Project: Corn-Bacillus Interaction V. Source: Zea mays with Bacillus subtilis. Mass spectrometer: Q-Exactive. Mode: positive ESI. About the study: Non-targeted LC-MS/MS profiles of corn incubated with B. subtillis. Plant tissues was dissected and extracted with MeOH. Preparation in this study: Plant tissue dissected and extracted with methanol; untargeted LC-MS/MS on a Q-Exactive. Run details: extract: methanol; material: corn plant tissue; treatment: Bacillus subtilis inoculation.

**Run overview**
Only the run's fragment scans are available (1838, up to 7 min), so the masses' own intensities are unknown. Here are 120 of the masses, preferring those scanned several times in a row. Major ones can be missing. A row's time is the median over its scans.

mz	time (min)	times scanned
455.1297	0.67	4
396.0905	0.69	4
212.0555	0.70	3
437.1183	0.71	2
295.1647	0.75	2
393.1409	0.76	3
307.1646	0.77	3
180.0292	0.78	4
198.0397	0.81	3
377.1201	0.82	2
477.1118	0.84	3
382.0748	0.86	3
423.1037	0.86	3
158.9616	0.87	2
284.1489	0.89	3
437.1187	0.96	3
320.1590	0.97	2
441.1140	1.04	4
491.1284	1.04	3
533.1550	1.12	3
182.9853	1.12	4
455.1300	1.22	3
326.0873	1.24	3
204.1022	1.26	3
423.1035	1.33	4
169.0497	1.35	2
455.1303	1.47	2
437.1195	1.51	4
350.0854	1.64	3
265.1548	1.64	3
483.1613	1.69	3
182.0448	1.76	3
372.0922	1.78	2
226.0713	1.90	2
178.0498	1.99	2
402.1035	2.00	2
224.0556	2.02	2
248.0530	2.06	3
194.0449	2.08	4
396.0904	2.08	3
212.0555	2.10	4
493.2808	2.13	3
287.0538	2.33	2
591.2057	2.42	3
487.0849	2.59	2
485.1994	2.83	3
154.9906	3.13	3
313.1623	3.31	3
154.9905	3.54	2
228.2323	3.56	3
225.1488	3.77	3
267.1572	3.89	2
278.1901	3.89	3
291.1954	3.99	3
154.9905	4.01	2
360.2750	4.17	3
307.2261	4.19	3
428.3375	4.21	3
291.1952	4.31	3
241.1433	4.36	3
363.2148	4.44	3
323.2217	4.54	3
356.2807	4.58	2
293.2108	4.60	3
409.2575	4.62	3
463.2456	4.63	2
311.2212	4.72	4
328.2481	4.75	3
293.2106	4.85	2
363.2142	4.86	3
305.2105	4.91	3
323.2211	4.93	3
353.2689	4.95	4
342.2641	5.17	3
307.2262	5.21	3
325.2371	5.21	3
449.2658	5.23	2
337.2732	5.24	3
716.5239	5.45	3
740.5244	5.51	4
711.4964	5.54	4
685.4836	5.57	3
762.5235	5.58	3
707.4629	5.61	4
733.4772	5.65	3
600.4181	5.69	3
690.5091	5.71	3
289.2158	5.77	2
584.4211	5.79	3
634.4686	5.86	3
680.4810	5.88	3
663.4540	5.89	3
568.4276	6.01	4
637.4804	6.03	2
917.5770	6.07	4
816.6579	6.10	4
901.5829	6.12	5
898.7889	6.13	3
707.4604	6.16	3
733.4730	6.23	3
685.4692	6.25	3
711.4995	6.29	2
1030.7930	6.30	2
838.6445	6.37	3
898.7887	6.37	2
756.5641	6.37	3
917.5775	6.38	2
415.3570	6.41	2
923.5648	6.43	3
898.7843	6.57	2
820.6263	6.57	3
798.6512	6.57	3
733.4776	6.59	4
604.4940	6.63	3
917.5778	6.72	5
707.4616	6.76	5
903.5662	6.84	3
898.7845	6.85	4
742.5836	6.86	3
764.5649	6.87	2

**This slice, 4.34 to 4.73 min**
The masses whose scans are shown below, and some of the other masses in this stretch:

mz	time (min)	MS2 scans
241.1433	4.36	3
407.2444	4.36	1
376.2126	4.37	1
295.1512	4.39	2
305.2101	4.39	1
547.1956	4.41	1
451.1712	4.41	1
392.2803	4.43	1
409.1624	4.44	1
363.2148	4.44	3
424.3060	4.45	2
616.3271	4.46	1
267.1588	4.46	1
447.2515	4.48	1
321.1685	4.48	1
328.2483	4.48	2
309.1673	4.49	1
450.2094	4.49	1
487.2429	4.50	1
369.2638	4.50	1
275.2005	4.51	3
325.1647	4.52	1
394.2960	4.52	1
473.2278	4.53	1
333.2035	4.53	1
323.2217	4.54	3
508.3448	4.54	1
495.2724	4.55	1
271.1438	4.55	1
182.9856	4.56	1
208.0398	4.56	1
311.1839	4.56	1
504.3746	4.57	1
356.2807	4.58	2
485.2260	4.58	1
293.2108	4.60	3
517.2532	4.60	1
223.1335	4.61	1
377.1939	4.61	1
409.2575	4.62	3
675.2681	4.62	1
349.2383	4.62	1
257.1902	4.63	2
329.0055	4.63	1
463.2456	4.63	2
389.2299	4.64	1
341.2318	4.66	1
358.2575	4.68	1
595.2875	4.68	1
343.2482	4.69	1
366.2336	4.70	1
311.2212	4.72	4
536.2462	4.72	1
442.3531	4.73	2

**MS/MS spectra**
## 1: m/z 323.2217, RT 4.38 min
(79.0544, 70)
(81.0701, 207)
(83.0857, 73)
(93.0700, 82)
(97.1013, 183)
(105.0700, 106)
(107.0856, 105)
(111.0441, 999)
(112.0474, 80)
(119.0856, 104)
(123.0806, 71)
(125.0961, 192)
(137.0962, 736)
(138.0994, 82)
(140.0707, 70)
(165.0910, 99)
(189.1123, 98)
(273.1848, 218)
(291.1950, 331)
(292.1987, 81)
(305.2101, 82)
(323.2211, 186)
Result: Ion formula C19H31O4+; adduct and structure open. Estimated probability 0.98.
Annotated peaks: 323.2211: C19H31O4+ (precursor) | 305.2101: C19H29O3+ (H2O lost) | 291.1950: C18H27O3+ (CH4O lost) | 273.1848: C18H25O2+ | 189.1123: C9H17O4+ | 165.0910: C10H13O2+ | 137.0962: C9H13O+ | 125.0961: C8H13O+ | 123.0806: C8H11O+ | 119.0856: C9H11+ | 111.0441: C6H7O2+ | 107.0856: C8H11+ | 105.0700: C8H9+ | 97.1013: C7H13+ | 93.0700: C7H9+ | 83.0857: C6H11+ | 81.0701: C6H9+ | 79.0544: C6H7+

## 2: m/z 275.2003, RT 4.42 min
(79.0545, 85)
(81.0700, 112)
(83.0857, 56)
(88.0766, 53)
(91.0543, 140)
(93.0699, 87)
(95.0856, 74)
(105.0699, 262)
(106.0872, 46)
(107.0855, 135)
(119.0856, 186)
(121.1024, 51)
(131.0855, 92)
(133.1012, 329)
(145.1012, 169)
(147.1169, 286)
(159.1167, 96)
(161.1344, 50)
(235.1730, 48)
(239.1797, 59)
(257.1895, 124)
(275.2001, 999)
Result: Ion formula C18H27O2+; adduct and structure open. Estimated probability 1.00.
Annotated peaks: 275.2001: C18H27O2+ (precursor) | 257.1895: C18H25O+ (H2O lost) | 239.1797: C18H23+ (2 H2O lost) | 159.1167: C12H15+ | 147.1169: C11H15+ | 145.1012: C11H13+ | 133.1012: C10H13+ | 131.0855: C10H11+ | 119.0856: C9H11+ | 107.0855: C8H11+ | 105.0699: C8H9+ | 95.0856: C7H11+ | 93.0699: C7H9+ | 91.0543: C7H7+ | 83.0857: C6H11+ | 81.0700: C6H9+ | 79.0545: C6H7+

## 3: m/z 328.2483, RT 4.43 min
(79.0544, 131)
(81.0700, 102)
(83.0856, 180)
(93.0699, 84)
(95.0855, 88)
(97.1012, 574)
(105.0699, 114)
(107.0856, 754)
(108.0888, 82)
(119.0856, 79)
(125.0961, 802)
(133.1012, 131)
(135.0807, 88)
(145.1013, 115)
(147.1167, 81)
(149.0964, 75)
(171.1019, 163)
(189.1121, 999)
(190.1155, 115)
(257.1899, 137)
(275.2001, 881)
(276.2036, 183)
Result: Ion C18H34NO4+, likely [M+NH4]+ of C18H30O4; structure open. Estimated probability 0.96.
Annotated peaks: 275.2001: C18H27O2+ (2 H2O + NH3 lost) | 257.1899: C18H25O+ | 189.1121: C9H17O4+ | 171.1019: C9H15O3+ | 149.0964: C10H13O+ | 147.1167: C11H15+ | 145.1013: C11H13+ | 135.0807: C9H11O+ | 133.1012: C10H13+ | 125.0961: C8H13O+ | 119.0856: C9H11+ | 107.0856: C8H11+ | 105.0699: C8H9+ | 97.1012: C7H13+ | 95.0855: C7H11+ | 93.0699: C7H9+ | 83.0856: C6H11+ | 81.0700: C6H9+ | 79.0544: C6H7+

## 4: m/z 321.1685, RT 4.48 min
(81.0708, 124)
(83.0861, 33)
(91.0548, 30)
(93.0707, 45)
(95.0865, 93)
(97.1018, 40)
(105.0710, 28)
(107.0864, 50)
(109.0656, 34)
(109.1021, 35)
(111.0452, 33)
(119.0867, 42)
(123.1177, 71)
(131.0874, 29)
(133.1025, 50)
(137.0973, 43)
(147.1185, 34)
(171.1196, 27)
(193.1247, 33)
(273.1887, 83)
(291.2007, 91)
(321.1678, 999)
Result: Ion formula C16H26NaO5+; adduct and structure open. This ion alone may not settle the call.

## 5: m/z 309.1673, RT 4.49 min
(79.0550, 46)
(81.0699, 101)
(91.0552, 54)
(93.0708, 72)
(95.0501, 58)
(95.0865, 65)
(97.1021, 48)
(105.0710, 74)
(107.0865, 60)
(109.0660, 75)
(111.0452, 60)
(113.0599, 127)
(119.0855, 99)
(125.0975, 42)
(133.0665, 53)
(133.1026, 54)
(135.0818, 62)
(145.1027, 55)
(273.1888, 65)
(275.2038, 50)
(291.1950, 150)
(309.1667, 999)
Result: Ion C15H26NaO5+, likely [M+Na]+ of C15H26O5; structure open.

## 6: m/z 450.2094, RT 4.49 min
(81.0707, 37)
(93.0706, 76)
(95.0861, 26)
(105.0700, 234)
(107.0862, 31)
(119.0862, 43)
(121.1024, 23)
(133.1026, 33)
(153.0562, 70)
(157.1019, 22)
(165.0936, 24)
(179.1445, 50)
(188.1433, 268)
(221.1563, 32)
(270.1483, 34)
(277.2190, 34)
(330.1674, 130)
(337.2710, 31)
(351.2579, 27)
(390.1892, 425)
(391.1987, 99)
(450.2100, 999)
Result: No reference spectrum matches. No formula scored well. Neutral losses: C2H4O2 to 390.1892. Small ions: 157.1019 C12H13+, 119.0862 C9H11+, 107.0862 C8H11+, 105.0700 C8H9+, 95.0861 C7H11+, 93.0706 C7H9+, 81.0707 C6H9+.

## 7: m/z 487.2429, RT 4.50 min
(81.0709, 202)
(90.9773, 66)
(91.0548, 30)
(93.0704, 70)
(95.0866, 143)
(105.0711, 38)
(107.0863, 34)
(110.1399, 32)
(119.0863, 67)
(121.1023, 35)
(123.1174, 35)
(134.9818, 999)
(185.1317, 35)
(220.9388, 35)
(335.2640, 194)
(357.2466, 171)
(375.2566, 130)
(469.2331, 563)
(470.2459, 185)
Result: Ion formula probably C22H41NaO8P+. Estimated probability 0.59.
Annotated peaks: 469.2331: C22H39NaO7P+ (H2O lost) | 134.9818: CH5NaO4P+ | 119.0863: C9H11+ | 95.0866: C7H11+ | 93.0704: C7H9+ | 81.0709: C6H9+

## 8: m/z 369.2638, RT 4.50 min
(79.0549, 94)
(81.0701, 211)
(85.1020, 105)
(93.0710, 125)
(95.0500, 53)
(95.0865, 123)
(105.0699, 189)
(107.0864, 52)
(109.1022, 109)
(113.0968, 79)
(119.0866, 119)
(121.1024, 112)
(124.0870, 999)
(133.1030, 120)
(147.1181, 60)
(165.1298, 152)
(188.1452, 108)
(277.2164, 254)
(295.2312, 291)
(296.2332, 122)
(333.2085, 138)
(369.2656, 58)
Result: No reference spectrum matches. No formula scored well. Small ions: 113.0968 C7H13O+, 109.1022 C8H13+, 107.0864 C8H11+, 105.0699 C8H9+, 95.0865 C7H11+, 95.0500 C6H7O+, 85.1020 C6H13+, 81.0701 C6H9+, 79.0549 C6H7+.

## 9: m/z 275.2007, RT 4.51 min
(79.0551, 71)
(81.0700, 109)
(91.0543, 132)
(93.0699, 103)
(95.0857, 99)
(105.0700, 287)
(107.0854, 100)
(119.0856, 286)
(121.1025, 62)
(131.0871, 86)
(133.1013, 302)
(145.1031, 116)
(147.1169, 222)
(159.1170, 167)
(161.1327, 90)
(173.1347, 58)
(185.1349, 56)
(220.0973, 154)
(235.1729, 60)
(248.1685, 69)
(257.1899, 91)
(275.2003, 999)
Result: Ion formula C18H27O2+; adduct and structure open. Estimated probability 1.00. Class: Fatty Acyls.
Annotated peaks: 275.2003: C18H27O2+ (precursor) | 257.1899: C18H25O+ (H2O lost) | 161.1327: C12H17+ | 159.1170: C12H15+ | 147.1169: C11H15+ | 133.1013: C10H13+ | 119.0856: C9H11+ | 107.0854: C8H11+ | 105.0700: C8H9+ | 95.0857: C7H11+ | 93.0699: C7H9+ | 91.0543: C7H7+ | 81.0700: C6H9+ | 79.0551: C6H7+

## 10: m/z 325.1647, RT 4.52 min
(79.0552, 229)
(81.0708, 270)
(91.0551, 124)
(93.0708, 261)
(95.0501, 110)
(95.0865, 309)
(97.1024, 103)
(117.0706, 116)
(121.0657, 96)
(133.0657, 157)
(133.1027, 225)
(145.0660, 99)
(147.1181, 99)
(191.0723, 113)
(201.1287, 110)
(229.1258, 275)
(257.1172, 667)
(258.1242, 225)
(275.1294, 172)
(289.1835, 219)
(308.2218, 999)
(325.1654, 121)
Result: Ion C17H25O6+, likely [M+H]+ of C17H24O6; structure open. This scan alone may not settle the call. Estimated probability 0.79.
Annotated peaks: 325.1654: C17H25O6+ (precursor) | 275.1294: C16H19O4+ | 258.1242: C16H18O3+• | 257.1172: C16H17O3+ | 201.1287: C14H17O+ | 133.0657: C9H9O+ | 121.0657: C8H9O+ | 117.0706: C9H9+ | 95.0865: C7H11+ | 95.0501: C6H7O+ | 93.0708: C7H9+ | 91.0551: C7H7+ | 81.0708: C6H9+ | 79.0552: C6H7+

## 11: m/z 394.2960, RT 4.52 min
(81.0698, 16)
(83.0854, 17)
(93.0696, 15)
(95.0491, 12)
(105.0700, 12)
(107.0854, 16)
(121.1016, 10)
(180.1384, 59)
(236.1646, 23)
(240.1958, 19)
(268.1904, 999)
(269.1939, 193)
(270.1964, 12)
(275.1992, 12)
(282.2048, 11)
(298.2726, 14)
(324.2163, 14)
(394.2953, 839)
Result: Ion formula probably C23H40NO4+. This scan alone may not settle the call. Estimated probability 0.80.
Annotated peaks: 394.2953: C23H40NO4+ (precursor) | 268.1904: C15H26NO3+ | 180.1384: C11H18NO+

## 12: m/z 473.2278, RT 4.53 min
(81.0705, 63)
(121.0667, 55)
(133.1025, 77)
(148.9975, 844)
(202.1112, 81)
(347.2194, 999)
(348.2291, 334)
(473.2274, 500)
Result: Ion formula probably C21H39NaO8P+. Estimated probability 0.51.
Possible structures for C21H39O8P [M+Na]+ (probability): CCC=CCCCCCCCC(=O)OC(COC(=O)CCC)COP(=O)(O)OCC (0.10) | not listed (0.90)
Annotated peaks: 473.2274: C21H39NaO8P+ (precursor) | 347.2194: C19H32NaO4+ | 148.9975: C2H7NaO4P+ | 81.0705: C6H9+

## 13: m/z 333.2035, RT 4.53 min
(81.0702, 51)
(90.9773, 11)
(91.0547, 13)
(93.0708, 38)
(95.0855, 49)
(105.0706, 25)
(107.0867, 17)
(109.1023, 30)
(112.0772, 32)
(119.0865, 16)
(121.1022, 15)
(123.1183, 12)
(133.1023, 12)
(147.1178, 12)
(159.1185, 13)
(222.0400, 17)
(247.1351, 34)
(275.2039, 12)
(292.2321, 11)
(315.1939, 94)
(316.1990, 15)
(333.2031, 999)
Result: Comes out with scan 3, and the two masses fit one molecule, C18H30O4, as [M+NH4]+ there and [M+Na]+ here. So this ion is probably C18H30NaO4+.
Annotated peaks: 333.2031: C18H30NaO4+ (precursor) | 315.1939: C18H28NaO3+ (H2O lost) | 147.1178: C11H15+ | 121.1022: C9H13+ | 119.0865: C9H11+ | 105.0706: C8H9+ | 95.0855: C7H11+ | 93.0708: C7H9+ | 91.0547: C7H7+ | 81.0702: C6H9+

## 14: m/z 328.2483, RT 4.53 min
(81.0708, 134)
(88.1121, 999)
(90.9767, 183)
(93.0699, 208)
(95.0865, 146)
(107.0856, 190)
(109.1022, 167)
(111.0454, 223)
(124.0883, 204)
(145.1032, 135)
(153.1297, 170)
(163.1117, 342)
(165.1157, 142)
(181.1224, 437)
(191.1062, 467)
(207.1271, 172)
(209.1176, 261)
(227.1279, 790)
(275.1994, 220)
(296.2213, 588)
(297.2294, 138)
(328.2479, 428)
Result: Ion formula C18H34NO4+; adduct and structure open. Estimated probability 0.96.
Annotated peaks: 328.2479: C18H34NO4+ (precursor) | 296.2213: C17H30NO3+ (CH4O lost) | 275.1994: C18H27O2+ (2 H2O + NH3 lost) | 227.1279: C12H19O4+ | 181.1224: C11H17O2+ | 165.1157: C10H15NO+• | 163.1117: C11H15O+ | 109.1022: C8H13+ | 107.0856: C8H11+ | 95.0865: C7H11+ | 93.0699: C7H9+ | 88.1121: C5H14N+ | 81.0708: C6H9+

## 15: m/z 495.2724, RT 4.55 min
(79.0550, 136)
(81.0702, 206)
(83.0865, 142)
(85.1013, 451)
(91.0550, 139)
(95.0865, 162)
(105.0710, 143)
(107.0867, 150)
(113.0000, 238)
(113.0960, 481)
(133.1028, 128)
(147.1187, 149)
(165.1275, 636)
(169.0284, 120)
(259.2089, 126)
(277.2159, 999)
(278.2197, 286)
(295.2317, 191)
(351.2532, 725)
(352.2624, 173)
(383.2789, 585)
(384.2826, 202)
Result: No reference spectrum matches. No formula scored well. Small ions: 95.0865 C7H11+, 91.0550 C7H7+, 85.1013 C6H13+, 83.0865 C6H11+, 81.0702 C6H9+, 79.0550 C6H7+.

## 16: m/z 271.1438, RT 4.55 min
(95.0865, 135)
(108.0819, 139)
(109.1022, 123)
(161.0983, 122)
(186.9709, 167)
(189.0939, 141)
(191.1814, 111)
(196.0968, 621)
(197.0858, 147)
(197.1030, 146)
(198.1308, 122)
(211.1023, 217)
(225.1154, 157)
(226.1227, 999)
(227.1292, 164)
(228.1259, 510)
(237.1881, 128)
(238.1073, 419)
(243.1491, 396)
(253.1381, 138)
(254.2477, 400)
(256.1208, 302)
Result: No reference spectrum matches. No formula scored well. Neutral losses: CO to 243.1491, CH3NO to 226.1227. Small ions: 109.1022 C8H13+, 95.0865 C7H11+.

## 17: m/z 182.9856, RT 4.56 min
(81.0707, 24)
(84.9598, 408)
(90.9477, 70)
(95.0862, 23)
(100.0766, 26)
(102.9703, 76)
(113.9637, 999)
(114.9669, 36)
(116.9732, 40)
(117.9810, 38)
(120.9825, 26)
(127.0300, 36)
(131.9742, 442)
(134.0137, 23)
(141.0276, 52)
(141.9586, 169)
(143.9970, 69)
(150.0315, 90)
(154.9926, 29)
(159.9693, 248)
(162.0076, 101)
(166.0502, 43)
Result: Reads as inorganic or metal-containing ion. Estimated probability 0.80.

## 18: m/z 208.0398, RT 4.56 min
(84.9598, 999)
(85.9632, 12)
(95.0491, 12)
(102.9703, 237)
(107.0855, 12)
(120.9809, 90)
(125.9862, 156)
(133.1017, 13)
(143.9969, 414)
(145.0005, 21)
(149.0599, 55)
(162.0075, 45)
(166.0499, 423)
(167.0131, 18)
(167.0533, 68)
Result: Probably not a sample metabolite as such: calcium adduct ion, CaC7H10N3O2+. This scan alone may not settle the call. Estimated probability 0.79.

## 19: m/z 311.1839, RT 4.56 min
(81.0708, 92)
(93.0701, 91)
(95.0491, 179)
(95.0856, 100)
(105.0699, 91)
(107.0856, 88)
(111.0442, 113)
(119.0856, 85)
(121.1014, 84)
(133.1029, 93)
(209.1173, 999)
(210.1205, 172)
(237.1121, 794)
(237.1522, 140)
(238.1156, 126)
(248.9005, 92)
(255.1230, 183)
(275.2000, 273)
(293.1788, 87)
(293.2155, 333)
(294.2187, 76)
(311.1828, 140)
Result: Ion C17H27O5+, likely [M+H]+ of C17H26O5; structure open. Estimated probability 0.85.
Annotated peaks: 311.1828: C17H27O5+ (precursor) | 255.1230: C13H19O5+ (C4H8 lost) | 237.1121: C13H17O4+ (C4H10O lost) | 209.1173: C12H17O3+ | 121.1014: C9H13+ | 119.0856: C9H11+ | 111.0442: C6H7O2+ | 107.0856: C8H11+ | 105.0699: C8H9+ | 95.0856: C7H11+ | 95.0491: C6H7O+ | 93.0701: C7H9+ | 81.0708: C6H9+

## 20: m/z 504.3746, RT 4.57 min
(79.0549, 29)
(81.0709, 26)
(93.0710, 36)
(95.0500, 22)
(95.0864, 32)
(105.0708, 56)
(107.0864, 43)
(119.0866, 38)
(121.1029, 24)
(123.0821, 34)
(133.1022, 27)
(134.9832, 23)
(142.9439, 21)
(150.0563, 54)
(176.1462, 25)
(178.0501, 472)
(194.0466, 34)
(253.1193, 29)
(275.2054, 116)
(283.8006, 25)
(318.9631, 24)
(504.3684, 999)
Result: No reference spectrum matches. No formula scored well. Small ions: 133.1022 C10H13+, 107.0864 C8H11+, 105.0708 C8H9+, 95.0864 C7H11+, 81.0709 C6H9+, 79.0549 C6H7+.

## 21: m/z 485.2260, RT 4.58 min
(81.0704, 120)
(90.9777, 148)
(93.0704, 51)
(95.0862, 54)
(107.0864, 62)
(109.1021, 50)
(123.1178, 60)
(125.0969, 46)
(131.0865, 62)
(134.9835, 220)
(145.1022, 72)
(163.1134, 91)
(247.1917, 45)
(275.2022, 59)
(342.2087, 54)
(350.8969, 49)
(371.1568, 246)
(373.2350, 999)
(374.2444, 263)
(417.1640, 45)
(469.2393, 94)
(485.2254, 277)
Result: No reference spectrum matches. No formula scored well. Small ions: 145.1022 C11H13+, 131.0865 C10H11+, 123.1178 C9H15+, 109.1021 C8H13+, 107.0864 C8H11+, 95.0862 C7H11+, 93.0704 C7H9+, 81.0704 C6H9+.

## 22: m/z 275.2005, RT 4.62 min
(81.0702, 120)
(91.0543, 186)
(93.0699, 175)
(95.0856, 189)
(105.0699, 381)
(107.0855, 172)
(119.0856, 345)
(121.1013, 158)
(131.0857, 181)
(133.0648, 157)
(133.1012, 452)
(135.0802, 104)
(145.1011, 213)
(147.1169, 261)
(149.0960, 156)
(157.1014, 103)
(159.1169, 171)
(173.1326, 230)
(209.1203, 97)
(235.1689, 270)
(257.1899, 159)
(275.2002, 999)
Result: Ion formula C18H27O2+; adduct and structure open. Estimated probability 1.00. Class: Fatty Acyls.
Annotated peaks: 275.2002: C18H27O2+ (precursor) | 257.1899: C18H25O+ (H2O lost) | 235.1689: C15H23O2+ (C3H4 lost) | 173.1326: C13H17+ | 159.1169: C12H15+ | 157.1014: C12H13+ | 149.0960: C10H13O+ | 147.1169: C11H15+ | 145.1011: C11H13+ | 135.0802: C9H11O+ | 133.1012: C10H13+ | 133.0648: C9H9O+ | 131.0857: C10H11+ | 121.1013: C9H13+ | 119.0856: C9H11+ | 107.0855: C8H11+ | 105.0699: C8H9+ | 95.0856: C7H11+ | 93.0699: C7H9+ | 91.0543: C7H7+ | 81.0702: C6H9+

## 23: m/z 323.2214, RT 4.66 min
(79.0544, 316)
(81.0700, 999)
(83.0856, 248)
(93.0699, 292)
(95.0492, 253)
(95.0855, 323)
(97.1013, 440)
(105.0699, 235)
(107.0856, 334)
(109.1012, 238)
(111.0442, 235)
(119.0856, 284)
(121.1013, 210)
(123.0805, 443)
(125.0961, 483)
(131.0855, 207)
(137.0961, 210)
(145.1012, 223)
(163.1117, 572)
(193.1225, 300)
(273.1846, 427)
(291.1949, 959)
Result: Ion formula C19H31O4+; adduct and structure open. Estimated probability 1.00. Class: Fatty Acyls.
Annotated peaks: 291.1949: C18H27O3+ (CH4O lost) | 273.1846: C18H25O2+ | 193.1225: C12H17O2+ | 163.1117: C11H15O+ | 145.1012: C11H13+ | 137.0961: C9H13O+ | 131.0855: C10H11+ | 125.0961: C8H13O+ | 123.0805: C8H11O+ | 121.1013: C9H13+ | 119.0856: C9H11+ | 111.0442: C6H7O2+ | 109.1012: C8H13+ | 107.0856: C8H11+ | 105.0699: C8H9+ | 97.1013: C7H13+ | 95.0855: C7H11+ | 95.0492: C6H7O+ | 93.0699: C7H9+ | 83.0856: C6H11+ | 81.0700: C6H9+ | 79.0544: C6H7+

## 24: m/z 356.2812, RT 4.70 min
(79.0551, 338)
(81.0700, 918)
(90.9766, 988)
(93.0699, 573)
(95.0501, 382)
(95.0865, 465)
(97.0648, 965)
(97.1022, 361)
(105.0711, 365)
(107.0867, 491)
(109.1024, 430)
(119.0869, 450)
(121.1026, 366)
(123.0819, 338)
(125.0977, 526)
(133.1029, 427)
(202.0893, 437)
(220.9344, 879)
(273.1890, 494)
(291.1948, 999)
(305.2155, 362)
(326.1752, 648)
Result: Ion formula probably C20H38NO4+. This scan alone may not settle the call.

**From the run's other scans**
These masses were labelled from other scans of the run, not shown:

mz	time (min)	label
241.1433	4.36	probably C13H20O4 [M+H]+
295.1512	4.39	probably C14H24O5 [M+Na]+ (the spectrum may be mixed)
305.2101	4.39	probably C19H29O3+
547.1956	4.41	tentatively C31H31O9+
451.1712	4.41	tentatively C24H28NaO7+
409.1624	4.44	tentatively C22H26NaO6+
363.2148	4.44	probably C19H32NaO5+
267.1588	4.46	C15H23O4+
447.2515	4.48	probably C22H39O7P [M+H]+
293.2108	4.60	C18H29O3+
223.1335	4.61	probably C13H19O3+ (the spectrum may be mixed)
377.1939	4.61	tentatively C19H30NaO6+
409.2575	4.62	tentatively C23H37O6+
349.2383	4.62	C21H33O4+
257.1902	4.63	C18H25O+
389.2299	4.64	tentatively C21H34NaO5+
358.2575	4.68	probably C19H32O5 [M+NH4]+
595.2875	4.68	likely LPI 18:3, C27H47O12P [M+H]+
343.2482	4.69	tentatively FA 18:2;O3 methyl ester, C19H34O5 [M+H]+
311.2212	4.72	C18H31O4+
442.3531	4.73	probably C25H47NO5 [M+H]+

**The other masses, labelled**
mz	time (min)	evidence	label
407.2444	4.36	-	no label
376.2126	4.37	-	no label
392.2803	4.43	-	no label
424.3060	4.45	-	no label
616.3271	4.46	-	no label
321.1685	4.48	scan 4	probably C16H26NaO5+
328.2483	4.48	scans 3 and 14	probably C18H30O4 [M+NH4]+
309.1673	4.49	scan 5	probably C15H26O5 [M+Na]+
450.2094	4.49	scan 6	no label
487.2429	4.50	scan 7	tentatively C22H41NaO8P+
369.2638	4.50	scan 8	no label
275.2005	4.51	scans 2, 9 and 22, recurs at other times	C18H27O2+ (perhaps background, or a peak's tail)
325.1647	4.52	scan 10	probably C17H24O6 [M+H]+
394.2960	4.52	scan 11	tentatively C23H40NO4+
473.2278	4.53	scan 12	tentatively C21H39NaO8P+
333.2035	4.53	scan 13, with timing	probably [M+Na]+ of the molecule that gives 328.2483 (C18H30O4)
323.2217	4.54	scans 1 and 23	C19H31O4+
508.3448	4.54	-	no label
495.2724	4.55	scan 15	no label
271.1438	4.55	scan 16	no label
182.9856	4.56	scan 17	probably an inorganic or metal-containing ion
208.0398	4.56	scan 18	probably a calcium adduct ion
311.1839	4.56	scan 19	probably C17H26O5 [M+H]+
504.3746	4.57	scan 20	no label
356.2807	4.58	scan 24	tentatively C20H38NO4+
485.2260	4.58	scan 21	no label
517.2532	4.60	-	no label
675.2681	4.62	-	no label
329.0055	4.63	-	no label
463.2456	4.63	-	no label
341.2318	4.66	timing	probably [M+H]+ of the molecule that gives 358.2575 (C19H32O5)
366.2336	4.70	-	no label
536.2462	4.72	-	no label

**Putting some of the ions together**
- At 4.48 min, 2 masses probably come from one molecule, C18H30O4: 328.2483 [M+NH4]+ and 333.2035 [M+Na]+.
- At 4.68 min, 2 masses probably come from one molecule, C19H32O5: 358.2575 [M+NH4]+ and 341.2318 [M+H]+.